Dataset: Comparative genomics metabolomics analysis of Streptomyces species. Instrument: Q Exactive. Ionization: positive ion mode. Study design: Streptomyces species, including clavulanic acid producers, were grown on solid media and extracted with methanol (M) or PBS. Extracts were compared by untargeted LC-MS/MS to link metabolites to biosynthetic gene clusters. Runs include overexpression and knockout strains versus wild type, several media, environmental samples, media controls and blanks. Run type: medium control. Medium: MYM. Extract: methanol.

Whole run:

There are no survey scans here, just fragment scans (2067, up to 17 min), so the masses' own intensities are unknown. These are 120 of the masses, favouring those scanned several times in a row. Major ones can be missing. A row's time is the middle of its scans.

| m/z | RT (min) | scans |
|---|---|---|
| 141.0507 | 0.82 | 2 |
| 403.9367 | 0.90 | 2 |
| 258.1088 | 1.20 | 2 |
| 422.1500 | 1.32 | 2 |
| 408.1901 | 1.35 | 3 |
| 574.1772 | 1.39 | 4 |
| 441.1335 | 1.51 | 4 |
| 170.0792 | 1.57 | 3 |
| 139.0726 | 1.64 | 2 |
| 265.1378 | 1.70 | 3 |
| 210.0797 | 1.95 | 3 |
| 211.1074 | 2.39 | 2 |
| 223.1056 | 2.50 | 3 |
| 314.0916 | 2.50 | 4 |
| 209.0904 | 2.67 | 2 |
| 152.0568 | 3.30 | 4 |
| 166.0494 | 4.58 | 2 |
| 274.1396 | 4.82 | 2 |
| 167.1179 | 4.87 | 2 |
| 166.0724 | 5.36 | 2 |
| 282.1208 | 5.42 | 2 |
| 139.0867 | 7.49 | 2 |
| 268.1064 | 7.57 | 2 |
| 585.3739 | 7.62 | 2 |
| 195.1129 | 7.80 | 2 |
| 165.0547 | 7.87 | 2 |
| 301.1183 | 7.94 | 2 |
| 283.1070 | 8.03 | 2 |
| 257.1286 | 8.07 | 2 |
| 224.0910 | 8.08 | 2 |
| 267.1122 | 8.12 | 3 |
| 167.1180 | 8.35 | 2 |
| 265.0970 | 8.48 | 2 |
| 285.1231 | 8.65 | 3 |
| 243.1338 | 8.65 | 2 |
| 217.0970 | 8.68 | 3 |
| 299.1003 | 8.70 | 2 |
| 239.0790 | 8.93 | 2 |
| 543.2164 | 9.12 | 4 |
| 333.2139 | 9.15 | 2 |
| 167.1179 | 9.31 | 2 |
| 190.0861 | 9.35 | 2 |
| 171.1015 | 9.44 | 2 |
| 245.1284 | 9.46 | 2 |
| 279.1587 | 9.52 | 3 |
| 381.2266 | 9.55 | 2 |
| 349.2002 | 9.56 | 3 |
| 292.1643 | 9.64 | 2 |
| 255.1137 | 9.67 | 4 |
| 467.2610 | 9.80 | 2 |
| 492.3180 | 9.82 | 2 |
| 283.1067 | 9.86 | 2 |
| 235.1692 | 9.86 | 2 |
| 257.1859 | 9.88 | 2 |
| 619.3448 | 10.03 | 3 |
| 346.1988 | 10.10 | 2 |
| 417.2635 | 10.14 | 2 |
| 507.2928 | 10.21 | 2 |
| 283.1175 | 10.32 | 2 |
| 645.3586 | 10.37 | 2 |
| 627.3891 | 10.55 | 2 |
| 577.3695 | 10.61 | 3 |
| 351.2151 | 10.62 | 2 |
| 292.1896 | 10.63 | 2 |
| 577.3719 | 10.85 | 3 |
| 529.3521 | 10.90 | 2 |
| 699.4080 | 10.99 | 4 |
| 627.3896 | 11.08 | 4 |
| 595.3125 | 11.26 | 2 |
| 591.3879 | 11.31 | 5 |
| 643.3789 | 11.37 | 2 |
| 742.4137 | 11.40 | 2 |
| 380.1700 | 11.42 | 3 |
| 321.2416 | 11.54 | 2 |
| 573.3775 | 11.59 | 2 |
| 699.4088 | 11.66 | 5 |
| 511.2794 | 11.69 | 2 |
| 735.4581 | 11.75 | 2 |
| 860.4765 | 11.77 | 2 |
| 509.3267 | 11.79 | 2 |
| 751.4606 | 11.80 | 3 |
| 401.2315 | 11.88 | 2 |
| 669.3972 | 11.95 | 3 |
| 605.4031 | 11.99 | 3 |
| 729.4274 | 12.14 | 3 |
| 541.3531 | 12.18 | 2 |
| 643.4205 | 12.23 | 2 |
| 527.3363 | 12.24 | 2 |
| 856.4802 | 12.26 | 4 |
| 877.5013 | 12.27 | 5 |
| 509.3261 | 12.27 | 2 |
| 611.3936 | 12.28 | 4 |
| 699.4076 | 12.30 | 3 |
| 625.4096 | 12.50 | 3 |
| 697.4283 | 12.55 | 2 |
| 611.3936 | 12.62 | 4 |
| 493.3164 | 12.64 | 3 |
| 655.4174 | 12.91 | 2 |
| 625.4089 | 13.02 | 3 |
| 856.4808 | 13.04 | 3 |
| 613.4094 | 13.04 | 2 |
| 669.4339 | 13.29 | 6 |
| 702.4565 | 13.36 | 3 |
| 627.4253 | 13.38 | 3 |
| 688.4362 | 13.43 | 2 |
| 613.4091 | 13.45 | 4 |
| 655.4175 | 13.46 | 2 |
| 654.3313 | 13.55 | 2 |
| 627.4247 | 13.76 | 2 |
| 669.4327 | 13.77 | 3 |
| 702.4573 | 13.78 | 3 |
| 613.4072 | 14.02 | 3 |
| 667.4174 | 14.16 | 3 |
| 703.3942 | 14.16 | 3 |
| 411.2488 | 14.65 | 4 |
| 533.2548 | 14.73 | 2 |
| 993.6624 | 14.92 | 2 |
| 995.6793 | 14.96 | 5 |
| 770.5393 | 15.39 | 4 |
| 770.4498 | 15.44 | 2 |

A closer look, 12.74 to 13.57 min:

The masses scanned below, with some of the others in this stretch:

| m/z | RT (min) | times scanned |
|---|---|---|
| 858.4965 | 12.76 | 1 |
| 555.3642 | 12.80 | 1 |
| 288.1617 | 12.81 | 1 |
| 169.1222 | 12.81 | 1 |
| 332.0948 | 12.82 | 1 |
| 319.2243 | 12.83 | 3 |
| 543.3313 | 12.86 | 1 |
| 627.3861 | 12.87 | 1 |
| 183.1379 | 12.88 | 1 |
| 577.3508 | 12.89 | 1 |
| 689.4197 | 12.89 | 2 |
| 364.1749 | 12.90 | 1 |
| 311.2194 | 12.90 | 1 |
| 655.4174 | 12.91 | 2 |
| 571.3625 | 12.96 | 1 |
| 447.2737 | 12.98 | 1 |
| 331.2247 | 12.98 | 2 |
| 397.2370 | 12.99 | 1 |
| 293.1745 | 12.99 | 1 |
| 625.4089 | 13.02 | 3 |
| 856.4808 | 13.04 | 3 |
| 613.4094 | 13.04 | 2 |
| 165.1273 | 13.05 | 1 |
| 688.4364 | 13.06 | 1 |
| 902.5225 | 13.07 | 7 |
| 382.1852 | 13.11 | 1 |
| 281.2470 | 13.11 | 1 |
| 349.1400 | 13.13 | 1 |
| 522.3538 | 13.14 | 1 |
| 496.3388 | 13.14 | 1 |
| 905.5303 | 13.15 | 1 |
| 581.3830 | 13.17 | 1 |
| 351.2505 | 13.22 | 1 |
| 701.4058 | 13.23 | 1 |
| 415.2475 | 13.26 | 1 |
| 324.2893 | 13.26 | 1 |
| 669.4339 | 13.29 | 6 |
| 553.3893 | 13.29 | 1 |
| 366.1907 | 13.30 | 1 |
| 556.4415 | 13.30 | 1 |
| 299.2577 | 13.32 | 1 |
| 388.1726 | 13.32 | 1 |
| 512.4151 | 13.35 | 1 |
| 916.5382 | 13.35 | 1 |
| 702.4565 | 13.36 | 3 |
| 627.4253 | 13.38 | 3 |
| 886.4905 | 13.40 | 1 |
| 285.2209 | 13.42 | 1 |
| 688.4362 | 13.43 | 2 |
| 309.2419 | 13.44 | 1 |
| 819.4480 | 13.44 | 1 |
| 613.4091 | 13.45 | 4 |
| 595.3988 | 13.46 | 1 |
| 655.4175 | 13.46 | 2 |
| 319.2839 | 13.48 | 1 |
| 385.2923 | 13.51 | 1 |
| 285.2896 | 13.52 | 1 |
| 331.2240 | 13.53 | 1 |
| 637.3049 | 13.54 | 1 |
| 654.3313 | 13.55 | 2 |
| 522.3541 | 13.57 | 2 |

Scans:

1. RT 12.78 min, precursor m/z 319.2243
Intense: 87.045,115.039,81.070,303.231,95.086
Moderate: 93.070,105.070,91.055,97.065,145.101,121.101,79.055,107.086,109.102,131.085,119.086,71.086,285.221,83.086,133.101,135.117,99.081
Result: The ion is C18H32NaO3+. Another ion of the same compound would help confirm this.
Peak formulas, by exact mass:
- m/z 71.086 C5H11+
- m/z 79.055 C6H7+
- m/z 81.070 C6H9+
- m/z 83.086 C6H11+
- m/z 87.045 C4H7O2+
- m/z 91.055 C7H7+
- m/z 93.070 C7H9+
- m/z 95.086 C7H11+
- m/z 97.065 C6H9O+
- m/z 99.081 C6H11O+
- m/z 105.070 C8H9+
- m/z 107.086 C8H11+
- m/z 109.102 C8H13+
- m/z 115.039 C5H7O3+
- m/z 119.086 C9H11+
- m/z 121.101 C9H13+
- m/z 131.085 C10H11+
- m/z 133.101 C10H13+
- m/z 135.117 C10H15+
- m/z 145.101 C11H13+

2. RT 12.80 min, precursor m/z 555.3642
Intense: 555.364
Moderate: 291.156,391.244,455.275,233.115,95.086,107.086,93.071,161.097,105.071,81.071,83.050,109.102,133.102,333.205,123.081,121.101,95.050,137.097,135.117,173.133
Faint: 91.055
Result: Likely formula C32H52O6 ([M+Na]+, ion C32H52NaO6+).
Peak formulas, by exact mass:
- m/z 81.071 C6H9+
- m/z 83.050 C5H7O+
- m/z 91.055 C7H7+
- m/z 93.071 C7H9+
- m/z 95.050 C6H7O+
- m/z 95.086 C7H11+
- m/z 105.071 C8H9+
- m/z 107.086 C8H11+
- m/z 109.102 C8H13+
- m/z 121.101 C9H13+
- m/z 123.081 C8H11O+
- m/z 133.102 C10H13+
- m/z 135.117 C10H15+
- m/z 137.097 C9H13O+
- m/z 161.097 C11H13O+
- m/z 173.133 C13H17+
- m/z 233.115 C12H18NaO3+
- m/z 291.156 C15H24NaO4+
- m/z 333.205 C18H30NaO4+
- m/z 555.364 precursor

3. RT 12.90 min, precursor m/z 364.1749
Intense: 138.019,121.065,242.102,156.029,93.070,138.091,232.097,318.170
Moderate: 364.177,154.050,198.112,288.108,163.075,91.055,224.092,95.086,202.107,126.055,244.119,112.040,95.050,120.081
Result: The ion is C19H26NO6+.
Peak formulas, by exact mass:
- m/z 91.055 C7H7+
- m/z 93.070 C7H9+
- m/z 95.050 C6H7O+
- m/z 95.086 C7H11+
- m/z 112.040 C5H6NO2+
- m/z 120.081 C8H10N+
- m/z 121.065 C8H9O+
- m/z 126.055 C6H8NO2+
- m/z 138.019 C6H4NO3+
- m/z 138.091 C8H12NO+
- m/z 154.050 C7H8NO3+
- m/z 156.029 C6H6NO4+
- m/z 163.075 C10H11O2+
- m/z 198.112 C10H16NO3+
- m/z 202.107 C9H16NO4+
- m/z 224.092 C11H14NO4+
- m/z 232.097 C13H14NO3+
- m/z 242.102 C11H16NO5+
- m/z 244.119 C11H18NO5+
- m/z 318.170 C18H24NO4+
- m/z 364.177 precursor

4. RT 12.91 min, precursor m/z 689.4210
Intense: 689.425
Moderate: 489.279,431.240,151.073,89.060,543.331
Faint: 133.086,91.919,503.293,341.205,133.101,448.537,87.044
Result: By mass alone: 89.060 C4H9O2+, 87.044 C4H7O2+. Often a marker: 89.060 (polyethylene glycol unit); isomers are possible. No formula scored well. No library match.

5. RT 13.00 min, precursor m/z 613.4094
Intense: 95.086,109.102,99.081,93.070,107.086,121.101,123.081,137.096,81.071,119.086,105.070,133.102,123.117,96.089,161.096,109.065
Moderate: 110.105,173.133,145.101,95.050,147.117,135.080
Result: The ion is C37H57O7+.
Peak formulas, by exact mass:
- m/z 81.071 C6H9+
- m/z 93.070 C7H9+
- m/z 95.050 C6H7O+
- m/z 95.086 C7H11+
- m/z 99.081 C6H11O+
- m/z 105.070 C8H9+
- m/z 107.086 C8H11+
- m/z 109.065 C7H9O+
- m/z 109.102 C8H13+
- m/z 119.086 C9H11+
- m/z 121.101 C9H13+
- m/z 123.081 C8H11O+
- m/z 123.117 C9H15+
- m/z 133.102 C10H13+
- m/z 135.080 C9H11O+
- m/z 137.096 C9H13O+
- m/z 145.101 C11H13+
- m/z 147.117 C11H15+
- m/z 161.096 C11H13O+
- m/z 173.133 C13H17+

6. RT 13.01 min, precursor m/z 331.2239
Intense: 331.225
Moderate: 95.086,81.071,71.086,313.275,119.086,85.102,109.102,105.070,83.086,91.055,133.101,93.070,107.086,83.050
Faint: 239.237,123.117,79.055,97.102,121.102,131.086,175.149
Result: The ion is C19H32NaO3+. Another ion of the same compound would help confirm this.
Peak formulas, by exact mass:
- m/z 71.086 C5H11+
- m/z 79.055 C6H7+
- m/z 81.071 C6H9+
- m/z 83.050 C5H7O+
- m/z 83.086 C6H11+
- m/z 85.102 C6H13+
- m/z 91.055 C7H7+
- m/z 93.070 C7H9+
- m/z 95.086 C7H11+
- m/z 97.102 C7H13+
- m/z 105.070 C8H9+
- m/z 107.086 C8H11+
- m/z 109.102 C8H13+
- m/z 119.086 C9H11+
- m/z 121.102 C9H13+
- m/z 123.117 C9H15+
- m/z 131.086 C10H11+
- m/z 133.101 C10H13+
- m/z 175.149 C13H19+
- m/z 239.237 C16H31O+
- m/z 331.225 precursor

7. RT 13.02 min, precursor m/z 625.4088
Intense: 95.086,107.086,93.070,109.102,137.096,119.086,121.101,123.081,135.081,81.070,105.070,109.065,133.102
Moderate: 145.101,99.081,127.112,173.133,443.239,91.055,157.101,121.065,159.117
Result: Formula candidates: C38H57O7+, score 0.66. If right, neutral C38H56O7, [M+H]+. Under C38H57O7+: fragment formulas: 173.133 C13H17+, 159.117 C12H15+, 157.101 C12H13+, 145.101 C11H13+, 137.096 C9H13O+, 135.081 C9H11O+, 133.102 C10H13+, 127.112 C8H15O+, 123.081 C8H11O+, 121.101 C9H13+, 121.065 C8H9O+, 119.086 C9H11+, 109.102 C8H13+, 109.065 C7H9O+, 107.086 C8H11+, 105.070 C8H9+, 99.081 C6H11O+, 95.086 C7H11+, 93.070 C7H9+, 91.055 C7H7+, 81.070 C6H9+. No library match.

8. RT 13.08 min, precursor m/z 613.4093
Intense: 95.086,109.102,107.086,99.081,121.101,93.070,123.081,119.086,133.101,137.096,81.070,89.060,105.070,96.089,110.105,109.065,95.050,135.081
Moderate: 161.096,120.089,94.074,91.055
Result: The ion is C37H57O7+.
Peak formulas, by exact mass:
- m/z 81.070 C6H9+
- m/z 91.055 C7H7+
- m/z 93.070 C7H9+
- m/z 95.050 C6H7O+
- m/z 95.086 C7H11+
- m/z 99.081 C6H11O+
- m/z 105.070 C8H9+
- m/z 107.086 C8H11+
- m/z 109.065 C7H9O+
- m/z 109.102 C8H13+
- m/z 119.086 C9H11+
- m/z 121.101 C9H13+
- m/z 123.081 C8H11O+
- m/z 133.101 C10H13+
- m/z 135.081 C9H11O+
- m/z 137.096 C9H13O+
- m/z 161.096 C11H13O+

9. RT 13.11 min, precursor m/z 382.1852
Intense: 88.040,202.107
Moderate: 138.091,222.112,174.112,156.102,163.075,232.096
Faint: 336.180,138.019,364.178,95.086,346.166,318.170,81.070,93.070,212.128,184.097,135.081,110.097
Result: Likely formula C19H27NO7 ([M+H]+, ion C19H28NO7+).
Peak formulas, by exact mass:
- m/z 88.040 C3H6NO2+
- m/z 138.091 C8H12NO+
- m/z 156.102 C8H14NO2+
- m/z 163.075 C10H11O2+
- m/z 174.112 C8H16NO3+
- m/z 202.107 C9H16NO4+
- m/z 222.112 C12H16NO3+
- m/z 336.180 C18H26NO5+

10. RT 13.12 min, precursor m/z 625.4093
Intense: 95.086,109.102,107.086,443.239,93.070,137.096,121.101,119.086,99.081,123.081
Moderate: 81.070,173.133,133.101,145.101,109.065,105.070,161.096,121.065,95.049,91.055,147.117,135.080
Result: Formula candidates: C38H57O7+, score 0.76. If right, neutral C38H56O7, [M+H]+. Under C38H57O7+: assigned product ions: 173.133 C13H17+, 161.096 C11H13O+, 147.117 C11H15+, 145.101 C11H13+, 137.096 C9H13O+, 135.080 C9H11O+, 133.101 C10H13+, 123.081 C8H11O+, 121.101 C9H13+, 121.065 C8H9O+, 119.086 C9H11+, 109.102 C8H13+, 109.065 C7H9O+, 107.086 C8H11+, 105.070 C8H9+, 99.081 C6H11O+, 95.086 C7H11+, 95.049 C6H7O+, 93.070 C7H9+, 91.055 C7H7+, 81.070 C6H9+. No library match.

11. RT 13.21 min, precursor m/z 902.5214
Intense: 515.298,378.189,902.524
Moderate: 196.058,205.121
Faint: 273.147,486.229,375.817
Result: Likely formula C47H77NO14 ([M+Na]+, ion C47H77NNaO14+).
Peak formulas, by exact mass:
- m/z 196.058 C7H11NNaO4+
- m/z 205.121 C11H18NaO2+
- m/z 378.189 C18H29NNaO6+
- m/z 515.298 C28H44NaO7+
- m/z 902.524 precursor

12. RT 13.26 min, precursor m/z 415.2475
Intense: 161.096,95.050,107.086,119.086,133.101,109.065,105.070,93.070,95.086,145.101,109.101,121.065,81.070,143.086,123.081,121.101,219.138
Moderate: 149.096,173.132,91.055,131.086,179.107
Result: The ion is C25H35O5+.
Peak formulas, by exact mass:
- m/z 81.070 C6H9+
- m/z 91.055 C7H7+
- m/z 93.070 C7H9+
- m/z 95.050 C6H7O+
- m/z 95.086 C7H11+
- m/z 105.070 C8H9+
- m/z 107.086 C8H11+
- m/z 109.065 C7H9O+
- m/z 109.101 C8H13+
- m/z 119.086 C9H11+
- m/z 121.065 C8H9O+
- m/z 121.101 C9H13+
- m/z 123.081 C8H11O+
- m/z 131.086 C10H11+
- m/z 133.101 C10H13+
- m/z 143.086 C11H11+
- m/z 145.101 C11H13+
- m/z 149.096 C10H13O+
- m/z 161.096 C11H13O+
- m/z 173.132 C13H17+
- m/z 179.107 C11H15O2+
- m/z 219.138 C14H19O2+

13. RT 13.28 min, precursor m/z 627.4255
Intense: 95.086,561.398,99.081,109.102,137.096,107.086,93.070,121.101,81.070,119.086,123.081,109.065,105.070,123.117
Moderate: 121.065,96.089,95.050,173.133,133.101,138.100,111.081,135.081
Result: By mass alone: 173.133 C13H17+, 137.096 C9H13O+, 135.081 C9H11O+, 133.101 C10H13+, 123.117 C9H15+, 123.081 C8H11O+, 121.101 C9H13+, 121.065 C8H9O+, 119.086 C9H11+, 111.081 C7H11O+, 109.102 C8H13+, 109.065 C7H9O+, 107.086 C8H11+, 105.070 C8H9+, 99.081 C6H11O+, 95.086 C7H11+, 95.050 C6H7O+, 93.070 C7H9+, 81.070 C6H9+. No formula scored well. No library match.

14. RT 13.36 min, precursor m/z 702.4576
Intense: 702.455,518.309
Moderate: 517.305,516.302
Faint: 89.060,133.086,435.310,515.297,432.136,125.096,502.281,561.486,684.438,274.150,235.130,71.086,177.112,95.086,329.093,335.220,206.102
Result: By mass alone: 133.086 C6H13O3+, 125.096 C8H13O+, 89.060 C4H9O2+. No formula scored well. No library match.

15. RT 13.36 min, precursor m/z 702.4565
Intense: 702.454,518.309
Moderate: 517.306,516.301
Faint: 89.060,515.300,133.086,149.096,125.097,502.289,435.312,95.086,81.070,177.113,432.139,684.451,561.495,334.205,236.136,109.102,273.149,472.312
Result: By mass alone: 149.096 C10H13O+, 133.086 C6H13O3+, 89.060 C4H9O2+. No formula scored well. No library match.

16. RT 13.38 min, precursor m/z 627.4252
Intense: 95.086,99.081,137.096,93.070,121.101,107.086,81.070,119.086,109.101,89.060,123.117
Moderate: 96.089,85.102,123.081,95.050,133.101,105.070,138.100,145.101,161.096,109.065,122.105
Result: Formula candidates: C38H59O7+, score 0.78. If right, neutral C38H58O7, [M+H]+. Under C38H59O7+: assigned ions: 161.096 C11H13O+, 145.101 C11H13+, 137.096 C9H13O+, 133.101 C10H13+, 123.117 C9H15+, 123.081 C8H11O+, 121.101 C9H13+, 119.086 C9H11+, 109.101 C8H13+, 109.065 C7H9O+, 107.086 C8H11+, 105.070 C8H9+, 99.081 C6H11O+, 95.086 C7H11+, 95.050 C6H7O+, 93.070 C7H9+, 85.102 C6H13+, 81.070 C6H9+. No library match. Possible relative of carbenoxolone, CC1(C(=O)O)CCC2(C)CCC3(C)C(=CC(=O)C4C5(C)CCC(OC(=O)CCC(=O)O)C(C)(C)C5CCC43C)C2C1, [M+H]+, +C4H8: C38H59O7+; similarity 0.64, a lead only.

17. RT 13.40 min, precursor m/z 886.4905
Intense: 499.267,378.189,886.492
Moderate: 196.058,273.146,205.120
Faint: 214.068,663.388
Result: Likely formula C46H73NO14 ([M+Na]+, ion C46H73NNaO14+). Class: Macrolides and analogues.
Candidates for C46H73NO14 [M+Na]+, with the chance of each:
- CC=CC1OC(O)(C(C)C(O)C(C)C2OC(=O)C(OC)=CC(C)=CC(C)C(O)C(CC)C(=O)C(C)CC(C)=CC=CC2OC)CC(OC2CC(O)C(OC(N)=O)C(C)O2)C1C (in silico), p=16%
- none of these, p=84%
Peak formulas, by exact mass:
- m/z 196.058 C7H11NNaO4+
- m/z 205.120 C11H18NaO2+
- m/z 273.146 C15H22NaO3+
- m/z 378.189 C18H29NNaO6+
- m/z 499.267 C27H40NaO7+
- m/z 886.492 precursor

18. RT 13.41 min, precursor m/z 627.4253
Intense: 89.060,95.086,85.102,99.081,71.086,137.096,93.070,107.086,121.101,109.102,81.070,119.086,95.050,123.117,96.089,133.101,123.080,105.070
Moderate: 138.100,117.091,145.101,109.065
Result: Formula candidates: C38H59O7+, score 0.78. If right, neutral C38H58O7, [M+H]+. Under C38H59O7+: fragments: 145.101 C11H13+, 137.096 C9H13O+, 133.101 C10H13+, 123.117 C9H15+, 123.080 C8H11O+, 121.101 C9H13+, 119.086 C9H11+, 117.091 C6H13O2+, 109.102 C8H13+, 109.065 C7H9O+, 107.086 C8H11+, 105.070 C8H9+, 99.081 C6H11O+, 95.086 C7H11+, 95.050 C6H7O+, 93.070 C7H9+, 85.102 C6H13+, 81.070 C6H9+, 71.086 C5H11+. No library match.

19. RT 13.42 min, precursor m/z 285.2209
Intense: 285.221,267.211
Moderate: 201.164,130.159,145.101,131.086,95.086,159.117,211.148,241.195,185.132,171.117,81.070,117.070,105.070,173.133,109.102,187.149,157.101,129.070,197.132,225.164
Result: Tentatively the lipid FA 20:5 (C20H30O2, [M+H-H2O]+).
Peak formulas, by exact mass:
- m/z 81.070 C6H9+
- m/z 95.086 C7H11+
- m/z 105.070 C8H9+
- m/z 109.102 C8H13+
- m/z 117.070 C9H9+
- m/z 129.070 C10H9+
- m/z 131.086 C10H11+
- m/z 145.101 C11H13+
- m/z 157.101 C12H13+
- m/z 159.117 C12H15+
- m/z 171.117 C13H15+
- m/z 173.133 C13H17+
- m/z 185.132 C14H17+
- m/z 187.149 C14H19+
- m/z 197.132 C15H17+
- m/z 201.164 C15H21+
- m/z 211.148 C16H19+
- m/z 225.164 C17H21+
- m/z 241.195 C18H25+
- m/z 267.211 C20H27+
- m/z 285.221 precursor

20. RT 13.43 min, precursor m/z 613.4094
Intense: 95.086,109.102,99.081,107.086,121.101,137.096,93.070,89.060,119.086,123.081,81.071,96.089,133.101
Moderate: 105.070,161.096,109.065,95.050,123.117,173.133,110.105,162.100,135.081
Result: The ion is C37H57O7+.
Peak formulas, by exact mass:
- m/z 81.071 C6H9+
- m/z 93.070 C7H9+
- m/z 95.050 C6H7O+
- m/z 95.086 C7H11+
- m/z 99.081 C6H11O+
- m/z 105.070 C8H9+
- m/z 107.086 C8H11+
- m/z 109.065 C7H9O+
- m/z 109.102 C8H13+
- m/z 119.086 C9H11+
- m/z 121.101 C9H13+
- m/z 123.081 C8H11O+
- m/z 123.117 C9H15+
- m/z 133.101 C10H13+
- m/z 135.081 C9H11O+
- m/z 137.096 C9H13O+
- m/z 161.096 C11H13O+
- m/z 173.133 C13H17+

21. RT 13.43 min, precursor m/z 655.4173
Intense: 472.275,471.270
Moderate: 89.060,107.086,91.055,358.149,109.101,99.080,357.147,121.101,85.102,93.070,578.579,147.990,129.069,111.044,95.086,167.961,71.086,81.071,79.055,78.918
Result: Tentative composition C37H60NaO8+. A better scan would help confirm this.

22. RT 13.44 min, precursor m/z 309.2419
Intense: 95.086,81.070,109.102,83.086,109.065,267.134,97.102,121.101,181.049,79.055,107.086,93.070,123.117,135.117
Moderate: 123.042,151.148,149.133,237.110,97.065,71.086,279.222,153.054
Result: Tentatively the lipid MG 16:2 (C19H34O4, [M+H-H2O]+).
Peak formulas, by exact mass:
- m/z 71.086 C5H11+
- m/z 79.055 C6H7+
- m/z 81.070 C6H9+
- m/z 83.086 C6H11+
- m/z 93.070 C7H9+
- m/z 95.086 C7H11+
- m/z 97.065 C6H9O+
- m/z 97.102 C7H13+
- m/z 107.086 C8H11+
- m/z 109.065 C7H9O+
- m/z 109.102 C8H13+
- m/z 121.101 C9H13+
- m/z 123.117 C9H15+
- m/z 135.117 C10H15+
- m/z 149.133 C11H17+
- m/z 151.148 C11H19+
- m/z 153.054 C8H9O3+

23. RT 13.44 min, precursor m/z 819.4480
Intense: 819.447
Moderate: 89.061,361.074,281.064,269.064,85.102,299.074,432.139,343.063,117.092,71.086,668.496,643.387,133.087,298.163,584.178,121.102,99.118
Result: Tentative composition C42H68NaO14+. A better scan would help confirm this.
Candidates for C42H68O14 [M+Na]+, with the chance of each:
- Soyasaponin III, CC1(C)CC(O)C2(C)CCC3(C)C(=CCC4C5(C)CCC(OC6OC(C(=O)O)C(O)C(O)C6OC6OC(CO)C(O)C(O)C6O)C(C)(CO)C5CCC43C)C2C1, p=18%
- CC1(C)CC2C3=CCC4C5(C)CCC(OC6OC(C(=O)O)C(O)C(O)C6OC6OC(CO)C(O)C(O)C6O)C(C)(CO)C5CCC4(C)C3(C)CCC2(C)CC1O, p=3%
- none of these, p=79%
Peak formulas, by exact mass:
- m/z 71.086 C5H11+
- m/z 85.102 C6H13+
- m/z 89.061 C4H9O2+
- m/z 99.118 C7H15+
- m/z 117.092 C6H13O2+
- m/z 121.102 C9H13+
- m/z 133.087 C6H13O3+
- m/z 269.064 C10H14NaO7+
- m/z 281.064 C11H14NaO7+
- m/z 299.074 C11H16NaO8+
- m/z 343.063 C12H16NaO10+
- m/z 361.074 C12H18NaO11+
- m/z 432.139 C20H25NaO9+•
- m/z 643.387 C37H55O9+
- m/z 819.447 precursor

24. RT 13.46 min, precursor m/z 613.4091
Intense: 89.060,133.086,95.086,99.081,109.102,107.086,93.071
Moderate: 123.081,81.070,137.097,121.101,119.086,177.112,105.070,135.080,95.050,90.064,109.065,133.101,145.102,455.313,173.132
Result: Tentative composition C37H57O7+.
Peak formulas, by exact mass:
- m/z 81.070 C6H9+
- m/z 93.071 C7H9+
- m/z 95.050 C6H7O+
- m/z 95.086 C7H11+
- m/z 99.081 C6H11O+
- m/z 105.070 C8H9+
- m/z 107.086 C8H11+
- m/z 109.065 C7H9O+
- m/z 109.102 C8H13+
- m/z 119.086 C9H11+
- m/z 121.101 C9H13+
- m/z 123.081 C8H11O+
- m/z 133.101 C10H13+
- m/z 135.080 C9H11O+
- m/z 137.097 C9H13O+
- m/z 145.102 C11H13+
- m/z 173.132 C13H17+

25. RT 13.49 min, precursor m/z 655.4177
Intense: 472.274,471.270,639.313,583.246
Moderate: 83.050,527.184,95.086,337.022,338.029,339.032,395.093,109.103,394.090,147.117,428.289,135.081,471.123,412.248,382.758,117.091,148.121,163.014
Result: Tentative composition C37H60NaO8+. A better scan would help confirm this. Much of the strong signal is not assigned to this ion.

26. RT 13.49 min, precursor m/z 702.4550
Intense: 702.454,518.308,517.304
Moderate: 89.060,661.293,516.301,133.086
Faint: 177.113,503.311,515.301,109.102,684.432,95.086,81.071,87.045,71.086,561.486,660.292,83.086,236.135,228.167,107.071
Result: By mass alone: 133.086 C6H13O3+, 89.060 C4H9O2+. Often a marker: 133.086 (polyethylene glycol unit), 89.060 (polyethylene glycol unit); isomers are possible. No formula scored well. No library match.

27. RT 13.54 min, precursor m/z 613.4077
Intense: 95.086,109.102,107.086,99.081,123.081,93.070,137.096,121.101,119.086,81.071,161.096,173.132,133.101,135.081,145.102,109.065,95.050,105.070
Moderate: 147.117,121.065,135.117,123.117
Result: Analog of carbenoxolone (CC1(C(=O)O)CCC2(C)CCC3(C)C(=CC(=O)C4C5(C)CCC(OC(=O)CCC(=O)O)C(C)(C)C5CCC43C)C2C1); mass difference +42.0470, +C3H6. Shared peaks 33, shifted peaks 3. So [M+H]+ of C37H56O7. Treat the relationship as a lead only.
Peak formulas, by exact mass:
- m/z 81.071 C6H9+
- m/z 93.070 C7H9+
- m/z 95.050 C6H7O+
- m/z 95.086 C7H11+
- m/z 105.070 C8H9+
- m/z 107.086 C8H11+
- m/z 109.065 C7H9O+
- m/z 109.102 C8H13+
- m/z 119.086 C9H11+
- m/z 121.065 C8H9O+
- m/z 121.101 C9H13+
- m/z 123.081 C8H11O+
- m/z 123.117 C9H15+
- m/z 133.101 C10H13+
- m/z 135.081 C9H11O+
- m/z 135.117 C10H15+
- m/z 137.096 C9H13O+
- m/z 145.102 C11H13+
- m/z 147.117 C11H15+
- m/z 161.096 C11H13O+
- m/z 173.132 C13H17+

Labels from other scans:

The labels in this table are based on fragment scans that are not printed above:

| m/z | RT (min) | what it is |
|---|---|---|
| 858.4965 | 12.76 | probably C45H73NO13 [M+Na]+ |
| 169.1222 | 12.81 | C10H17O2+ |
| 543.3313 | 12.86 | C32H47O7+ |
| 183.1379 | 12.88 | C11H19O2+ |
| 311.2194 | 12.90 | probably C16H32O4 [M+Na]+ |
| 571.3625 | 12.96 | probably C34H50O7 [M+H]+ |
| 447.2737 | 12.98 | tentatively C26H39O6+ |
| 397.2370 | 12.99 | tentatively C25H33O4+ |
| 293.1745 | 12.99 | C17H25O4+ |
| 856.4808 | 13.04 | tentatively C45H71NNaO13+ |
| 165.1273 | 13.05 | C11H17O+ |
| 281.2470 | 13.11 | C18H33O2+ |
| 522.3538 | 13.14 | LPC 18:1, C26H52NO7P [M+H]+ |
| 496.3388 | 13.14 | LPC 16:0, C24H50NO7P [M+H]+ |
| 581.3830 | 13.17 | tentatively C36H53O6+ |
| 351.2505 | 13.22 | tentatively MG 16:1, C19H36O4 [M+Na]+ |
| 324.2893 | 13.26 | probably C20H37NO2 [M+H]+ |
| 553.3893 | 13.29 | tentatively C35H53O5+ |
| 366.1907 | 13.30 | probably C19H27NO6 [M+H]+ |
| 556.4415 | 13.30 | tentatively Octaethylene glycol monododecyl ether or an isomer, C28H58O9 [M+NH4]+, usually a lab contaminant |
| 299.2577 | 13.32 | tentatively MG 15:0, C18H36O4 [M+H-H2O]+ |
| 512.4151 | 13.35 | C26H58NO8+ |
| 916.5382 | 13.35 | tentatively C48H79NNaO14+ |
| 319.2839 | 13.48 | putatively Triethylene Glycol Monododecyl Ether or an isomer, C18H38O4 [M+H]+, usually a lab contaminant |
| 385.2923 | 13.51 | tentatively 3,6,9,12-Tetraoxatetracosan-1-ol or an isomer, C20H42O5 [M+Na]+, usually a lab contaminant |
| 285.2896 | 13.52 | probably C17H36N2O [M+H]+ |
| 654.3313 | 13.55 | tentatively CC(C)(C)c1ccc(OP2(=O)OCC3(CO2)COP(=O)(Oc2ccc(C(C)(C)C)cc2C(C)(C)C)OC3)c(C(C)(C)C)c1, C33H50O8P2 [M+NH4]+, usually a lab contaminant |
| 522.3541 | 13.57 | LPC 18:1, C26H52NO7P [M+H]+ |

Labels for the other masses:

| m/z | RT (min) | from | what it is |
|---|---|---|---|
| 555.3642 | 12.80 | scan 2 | probably C32H52O6 [M+Na]+ |
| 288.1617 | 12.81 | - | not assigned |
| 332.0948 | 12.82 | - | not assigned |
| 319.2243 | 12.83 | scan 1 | probably C18H32NaO3+ |
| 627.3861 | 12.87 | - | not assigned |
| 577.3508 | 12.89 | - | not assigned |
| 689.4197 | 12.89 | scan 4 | not assigned |
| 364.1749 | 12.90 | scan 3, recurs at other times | C19H26NO6+ (perhaps background, or a peak's tail) |
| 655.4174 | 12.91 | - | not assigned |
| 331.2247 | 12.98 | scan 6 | probably C19H32NaO3+ |
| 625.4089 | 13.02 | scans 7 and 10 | not assigned |
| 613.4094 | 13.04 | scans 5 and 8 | C37H57O7+ |
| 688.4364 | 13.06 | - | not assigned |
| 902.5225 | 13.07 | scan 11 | probably C47H77NO14 [M+Na]+ |
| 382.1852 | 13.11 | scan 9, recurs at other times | probably C19H27NO7 [M+H]+ (perhaps background, or a peak's tail) |
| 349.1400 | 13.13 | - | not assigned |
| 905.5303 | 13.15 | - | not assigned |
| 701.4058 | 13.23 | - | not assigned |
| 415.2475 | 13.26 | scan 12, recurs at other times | C25H35O5+ (perhaps background, or a peak's tail) |
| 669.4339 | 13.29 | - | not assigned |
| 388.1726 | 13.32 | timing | probably [M+Na]+ of the molecule that gives 366.1907 (C19H27NO6) |
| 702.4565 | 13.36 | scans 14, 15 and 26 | not assigned |
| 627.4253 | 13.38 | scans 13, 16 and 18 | not assigned |
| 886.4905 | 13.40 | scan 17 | probably C46H73NO14 [M+Na]+ |
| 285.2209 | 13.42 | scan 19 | tentatively FA 20:5, C20H30O2 [M+H-H2O]+ |
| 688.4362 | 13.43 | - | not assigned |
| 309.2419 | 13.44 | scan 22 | tentatively MG 16:2, C19H34O4 [M+H-H2O]+ |
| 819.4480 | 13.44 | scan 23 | tentatively C42H68NaO14+ |
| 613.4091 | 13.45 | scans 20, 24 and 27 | probably C37H56O7 [M+H]+ |
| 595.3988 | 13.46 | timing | probably [M+H-H2O]+ of the molecule that gives 613.4091 (C37H56O7) |
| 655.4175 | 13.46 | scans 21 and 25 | tentatively C37H60NaO8+ |
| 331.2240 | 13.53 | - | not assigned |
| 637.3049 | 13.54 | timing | probably [M+H]+ of the molecule that gives 654.3313 (C33H50O8P2), usually a lab contaminant |

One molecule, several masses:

- At 13.30 min, 2 masses probably come from one molecule, C19H27NO6: 366.1907 [M+H]+ and 388.1726 [M+Na]+.
- At 13.45 min, 2 masses probably come from one molecule, C37H56O7: 613.4091 [M+H]+ and 595.3988 [M+H-H2O]+.
- At 13.55 min, 2 masses probably come from one molecule, tentatively CC(C)(C)c1ccc(OP2(=O)OCC3(CO2)COP(=O)(Oc2ccc(C(C)(C)C)cc2C(C)(C)C)OC3)c(C(C)(C)C)c1 (C33H50O8P2), usually a lab contaminant: 654.3313 [M+NH4]+ and 637.3049 [M+H]+.